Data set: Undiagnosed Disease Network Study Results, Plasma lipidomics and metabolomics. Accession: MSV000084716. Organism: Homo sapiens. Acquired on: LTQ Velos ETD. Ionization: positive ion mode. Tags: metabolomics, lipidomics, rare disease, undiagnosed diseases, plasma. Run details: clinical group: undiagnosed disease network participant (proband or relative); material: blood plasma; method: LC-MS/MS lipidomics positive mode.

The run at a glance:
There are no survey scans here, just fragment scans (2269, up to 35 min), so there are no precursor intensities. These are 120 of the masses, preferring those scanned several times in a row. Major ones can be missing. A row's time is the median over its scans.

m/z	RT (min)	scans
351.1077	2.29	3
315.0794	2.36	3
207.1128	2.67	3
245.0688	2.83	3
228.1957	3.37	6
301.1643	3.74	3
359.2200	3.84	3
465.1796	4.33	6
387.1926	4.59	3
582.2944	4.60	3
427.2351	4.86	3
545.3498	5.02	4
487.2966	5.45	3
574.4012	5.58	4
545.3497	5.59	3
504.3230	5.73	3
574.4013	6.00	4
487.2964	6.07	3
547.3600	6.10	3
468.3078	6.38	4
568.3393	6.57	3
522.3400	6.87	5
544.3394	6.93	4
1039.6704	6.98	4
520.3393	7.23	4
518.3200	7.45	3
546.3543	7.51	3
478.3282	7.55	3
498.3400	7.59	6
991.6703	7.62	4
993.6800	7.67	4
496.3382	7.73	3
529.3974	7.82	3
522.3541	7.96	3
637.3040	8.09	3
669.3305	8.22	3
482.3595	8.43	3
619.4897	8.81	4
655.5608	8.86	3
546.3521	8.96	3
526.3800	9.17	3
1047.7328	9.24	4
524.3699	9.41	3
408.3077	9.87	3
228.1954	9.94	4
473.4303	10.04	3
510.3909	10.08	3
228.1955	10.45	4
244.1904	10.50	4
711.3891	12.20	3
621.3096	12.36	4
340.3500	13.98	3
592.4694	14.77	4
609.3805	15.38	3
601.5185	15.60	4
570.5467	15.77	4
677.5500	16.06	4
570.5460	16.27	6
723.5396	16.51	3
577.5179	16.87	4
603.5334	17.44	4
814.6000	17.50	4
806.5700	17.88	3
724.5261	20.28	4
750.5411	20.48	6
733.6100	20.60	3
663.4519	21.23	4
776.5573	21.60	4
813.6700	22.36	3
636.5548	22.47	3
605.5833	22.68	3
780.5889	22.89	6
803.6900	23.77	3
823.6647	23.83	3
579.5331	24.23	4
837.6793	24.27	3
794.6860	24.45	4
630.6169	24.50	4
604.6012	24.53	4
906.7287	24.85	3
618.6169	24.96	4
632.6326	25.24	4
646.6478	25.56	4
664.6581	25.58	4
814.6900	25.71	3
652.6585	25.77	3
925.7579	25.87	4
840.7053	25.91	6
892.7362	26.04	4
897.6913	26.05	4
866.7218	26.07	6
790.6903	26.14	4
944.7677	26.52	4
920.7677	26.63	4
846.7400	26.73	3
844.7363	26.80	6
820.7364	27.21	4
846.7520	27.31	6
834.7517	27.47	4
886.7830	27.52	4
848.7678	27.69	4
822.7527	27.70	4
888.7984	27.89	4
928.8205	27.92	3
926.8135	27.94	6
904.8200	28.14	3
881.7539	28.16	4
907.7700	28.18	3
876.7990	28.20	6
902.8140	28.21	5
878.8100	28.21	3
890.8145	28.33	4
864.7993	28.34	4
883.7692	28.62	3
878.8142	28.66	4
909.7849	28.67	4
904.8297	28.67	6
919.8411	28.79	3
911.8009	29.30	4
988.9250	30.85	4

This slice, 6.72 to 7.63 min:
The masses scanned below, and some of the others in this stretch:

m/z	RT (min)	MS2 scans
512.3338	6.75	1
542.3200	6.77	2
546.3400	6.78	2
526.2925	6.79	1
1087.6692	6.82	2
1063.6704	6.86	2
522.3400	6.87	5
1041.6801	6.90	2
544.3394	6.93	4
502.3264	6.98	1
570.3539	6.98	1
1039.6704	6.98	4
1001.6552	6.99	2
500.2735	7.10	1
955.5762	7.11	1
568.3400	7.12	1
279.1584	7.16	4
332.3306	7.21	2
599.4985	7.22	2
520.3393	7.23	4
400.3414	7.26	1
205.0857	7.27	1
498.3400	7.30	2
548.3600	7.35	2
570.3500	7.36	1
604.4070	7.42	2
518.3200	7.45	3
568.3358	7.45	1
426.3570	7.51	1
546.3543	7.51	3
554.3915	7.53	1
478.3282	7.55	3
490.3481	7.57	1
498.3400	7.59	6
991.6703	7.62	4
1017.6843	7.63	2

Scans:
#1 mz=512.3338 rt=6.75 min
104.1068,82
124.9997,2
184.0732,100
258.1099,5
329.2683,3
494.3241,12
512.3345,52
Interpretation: Tentatively the lipid LPC 16:0;O (C24H50NO8P, [M+H]+).
Peak assignments: 512.3345 precursor | 494.3241 C24H49NO7P+ | 258.1099 C8H21NO6P+ | 184.0732 C5H15NO4P+ | 104.1068 C5H14NO+

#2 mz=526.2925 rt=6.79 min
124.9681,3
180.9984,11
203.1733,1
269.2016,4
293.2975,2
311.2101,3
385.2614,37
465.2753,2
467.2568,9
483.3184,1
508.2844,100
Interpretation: Best ion formula, uncertain: C30H36N7O2+. This scan alone may not settle the call.

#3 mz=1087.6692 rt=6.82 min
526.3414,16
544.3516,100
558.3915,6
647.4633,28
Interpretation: Composition C56H101N2O14P2+; not identified further. This scan alone may not settle the call. Some main peaks are unassigned, so the spectrum may be mixed.

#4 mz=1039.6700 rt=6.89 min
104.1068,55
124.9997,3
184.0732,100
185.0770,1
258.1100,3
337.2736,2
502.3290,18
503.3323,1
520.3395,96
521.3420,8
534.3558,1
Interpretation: Best ion formula, uncertain: C52H101N2O14P2+.
Peak assignments: 184.0732 C5H15NO4P+ | 104.1068 C5H14NO+

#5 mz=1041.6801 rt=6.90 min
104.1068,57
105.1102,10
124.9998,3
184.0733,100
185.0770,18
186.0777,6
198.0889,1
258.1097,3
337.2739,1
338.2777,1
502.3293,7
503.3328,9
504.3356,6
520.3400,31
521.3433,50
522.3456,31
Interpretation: Best ion formula, uncertain: C52H101N2O14P2+. What was isolated is the M+2 isotope of that ion.

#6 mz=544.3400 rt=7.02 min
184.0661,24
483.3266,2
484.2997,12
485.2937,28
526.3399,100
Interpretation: Composition C28H51NO7P+; not identified further. This scan alone may not settle the call. Some main peaks are unassigned, so the spectrum may be mixed.

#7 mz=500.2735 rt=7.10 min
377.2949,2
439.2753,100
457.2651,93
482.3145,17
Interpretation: Composition C23H44NNaO7P+; not identified further. This scan alone may not settle the call. Some main peaks are unassigned, so the spectrum may be mixed.

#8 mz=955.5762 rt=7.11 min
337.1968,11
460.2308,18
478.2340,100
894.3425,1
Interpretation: Tentatively the lipid LPE 18:2 (C23H44NO7P, [2M+H]+). Another ion of the same compound would help confirm this.

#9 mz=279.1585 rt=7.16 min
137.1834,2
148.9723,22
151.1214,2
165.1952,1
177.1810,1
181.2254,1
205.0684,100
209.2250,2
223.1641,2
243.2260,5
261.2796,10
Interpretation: Composition C16H23O4+; not identified further. This scan alone may not settle the call. Some main peaks are unassigned, so the spectrum may be mixed.

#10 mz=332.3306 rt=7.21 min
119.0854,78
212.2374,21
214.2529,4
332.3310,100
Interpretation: [M]+ of C23H42N; probably dodecyl-[(4-ethylphenyl)methyl]-dimethylazanium, CCCCCCCCCCCC[N+](C)(C)Cc1ccc(CC)cc1 or a near isomer.
Peak assignments: 332.3310 precursor | 214.2529 C14H32N+ | 212.2374 C14H30N+ | 119.0854 C9H11+

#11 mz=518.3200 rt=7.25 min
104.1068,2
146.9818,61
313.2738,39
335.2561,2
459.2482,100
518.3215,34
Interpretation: Tentatively the lipid LPC 16:0 (C24H50NO7P, [M+Na]+).
Peak assignments: 518.3215 precursor | 459.2482 C21H41NaO7P+ | 313.2738 C19H37O3+ | 146.9818 C2H5NaO4P+

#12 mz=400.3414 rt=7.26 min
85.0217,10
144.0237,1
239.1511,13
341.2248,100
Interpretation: Composition C23H46NO4+; not identified further. This scan alone may not settle the call. Some main peaks are unassigned, so the spectrum may be mixed.

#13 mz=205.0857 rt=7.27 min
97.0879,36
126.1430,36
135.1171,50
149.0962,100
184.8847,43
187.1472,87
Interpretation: Best ion formula, uncertain: C12H13O3+. This scan alone may not settle the call.

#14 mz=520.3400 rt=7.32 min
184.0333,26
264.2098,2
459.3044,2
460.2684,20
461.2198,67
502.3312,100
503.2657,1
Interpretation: Best ion formula, uncertain: C26H51NO7P+. This scan alone may not settle the call. Some main peaks are unassigned, so the spectrum may be mixed.

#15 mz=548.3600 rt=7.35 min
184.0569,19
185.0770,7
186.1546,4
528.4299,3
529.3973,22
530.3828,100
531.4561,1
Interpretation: Best ion formula, uncertain: C28H53NO7P+. What was isolated is the M+2 isotope of that ion.

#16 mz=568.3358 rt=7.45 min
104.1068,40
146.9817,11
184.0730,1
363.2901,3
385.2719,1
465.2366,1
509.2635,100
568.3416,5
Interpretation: C28H52NNaO7P+; most likely C28H52NO7P as [M+Na]+. No structure assigned.
Peak assignments: 568.3416 precursor | 509.2635 C25H43NaO7P+ | 146.9817 C2H5NaO4P+ | 104.1068 C5H14NO+

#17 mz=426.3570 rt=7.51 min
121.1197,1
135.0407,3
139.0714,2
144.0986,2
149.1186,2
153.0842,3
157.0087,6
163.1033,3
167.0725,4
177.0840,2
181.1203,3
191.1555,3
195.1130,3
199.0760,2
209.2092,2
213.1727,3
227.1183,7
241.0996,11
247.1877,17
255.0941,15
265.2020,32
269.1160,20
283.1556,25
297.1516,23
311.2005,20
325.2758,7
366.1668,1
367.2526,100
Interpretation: Best ion formula, uncertain: C25H48NO4+. This scan alone may not settle the call. Some main peaks are unassigned, so the spectrum may be mixed.

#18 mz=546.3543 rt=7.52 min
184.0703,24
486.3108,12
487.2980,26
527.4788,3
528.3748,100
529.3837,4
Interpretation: Comes out with scan 16, and the two masses fit one molecule, C28H52NO7P, as [M+Na]+ there and [M+H]+ here. The ion is then C28H53NO7P+.

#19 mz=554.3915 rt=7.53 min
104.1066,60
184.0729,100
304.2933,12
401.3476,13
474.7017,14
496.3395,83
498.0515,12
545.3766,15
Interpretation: Best ion formula, uncertain: C26H57N3O7P+.
Peak assignments: 496.3395 C24H51NO7P+ | 184.0729 C5H15NO4P+ | 104.1066 C5H14NO+

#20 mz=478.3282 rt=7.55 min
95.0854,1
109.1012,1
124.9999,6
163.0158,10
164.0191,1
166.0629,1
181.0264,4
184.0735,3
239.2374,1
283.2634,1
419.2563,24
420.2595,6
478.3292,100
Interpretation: Likely the lipid LPC O-16:2 (C24H48NO6P, [M+H]+).
Peak assignments: 478.3292 precursor | 419.2563 C21H40O6P+ | 283.2634 C18H35O2+ | 239.2374 C16H31O+ | 184.0735 C5H15NO4P+ | 181.0264 C5H10O5P+ | 163.0158 C5H8O4P+ | 124.9999 C2H6O4P+

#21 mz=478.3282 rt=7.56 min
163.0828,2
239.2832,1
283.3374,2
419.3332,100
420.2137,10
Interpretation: Composition C24H49NO6P+; not identified further. This scan alone may not settle the call.

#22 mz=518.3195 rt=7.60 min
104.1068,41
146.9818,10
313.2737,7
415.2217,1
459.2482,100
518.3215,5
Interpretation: Likely the lipid LPC 16:0 (C24H50NO7P, [M+Na]+).
Peak assignments: 518.3215 precursor | 459.2482 C21H41NaO7P+ | 313.2737 C19H37O3+ | 146.9818 C2H5NaO4P+ | 104.1068 C5H14NO+

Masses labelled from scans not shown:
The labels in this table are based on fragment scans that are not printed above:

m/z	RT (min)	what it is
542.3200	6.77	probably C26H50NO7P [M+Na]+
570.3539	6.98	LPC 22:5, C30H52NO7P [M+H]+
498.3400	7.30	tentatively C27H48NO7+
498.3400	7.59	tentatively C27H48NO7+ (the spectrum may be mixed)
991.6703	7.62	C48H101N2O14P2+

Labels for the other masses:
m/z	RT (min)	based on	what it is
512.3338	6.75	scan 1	tentatively LPC 16:0;O, C24H50NO8P [M+H]+
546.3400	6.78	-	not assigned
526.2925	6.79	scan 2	tentatively C30H36N7O2+
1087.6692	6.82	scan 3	probably C56H101N2O14P2+ (the spectrum may be mixed)
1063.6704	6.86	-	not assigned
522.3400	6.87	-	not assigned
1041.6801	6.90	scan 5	perhaps an isotope peak of C52H101N2O14P2+
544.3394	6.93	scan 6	probably C28H51NO7P+ (the spectrum may be mixed)
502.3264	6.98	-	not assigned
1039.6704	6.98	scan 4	tentatively C52H101N2O14P2+
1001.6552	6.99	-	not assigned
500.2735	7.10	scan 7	probably C23H44NNaO7P+ (the spectrum may be mixed)
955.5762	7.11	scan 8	tentatively LPE 18:2, C23H44NO7P [2M+H]+
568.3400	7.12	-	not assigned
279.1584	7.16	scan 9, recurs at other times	probably C16H23O4+ (the spectrum may be mixed) (perhaps background, or a peak's tail)
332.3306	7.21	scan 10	likely dodecyl-[(4-ethylphenyl)methyl]-dimethylazanium or an isomer, C23H42N [M]+, usually a lab contaminant
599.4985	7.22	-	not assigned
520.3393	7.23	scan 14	tentatively C26H51NO7P+ (the spectrum may be mixed)
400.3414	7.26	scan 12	probably C23H46NO4+ (the spectrum may be mixed)
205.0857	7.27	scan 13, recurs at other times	tentatively C12H13O3+ (perhaps background, or a peak's tail)
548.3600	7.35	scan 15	perhaps an isotope peak of C28H53NO7P+
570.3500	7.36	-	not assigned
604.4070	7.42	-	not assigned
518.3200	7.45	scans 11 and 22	likely LPC 16:0, C24H50NO7P [M+Na]+
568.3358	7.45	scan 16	probably C28H52NO7P [M+Na]+
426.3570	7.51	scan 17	tentatively C25H48NO4+ (the spectrum may be mixed)
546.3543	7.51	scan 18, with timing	probably [M+H]+ of the molecule that gives 568.3358 (C28H52NO7P)
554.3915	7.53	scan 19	tentatively C26H57N3O7P+
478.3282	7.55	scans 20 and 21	likely LPC O-16:2, C24H48NO6P [M+H]+
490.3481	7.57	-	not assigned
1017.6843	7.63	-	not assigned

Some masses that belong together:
- At 7.45 min, 2 masses probably come from one molecule, C28H52NO7P: 568.3358 [M+Na]+ and 546.3543 [M+H]+.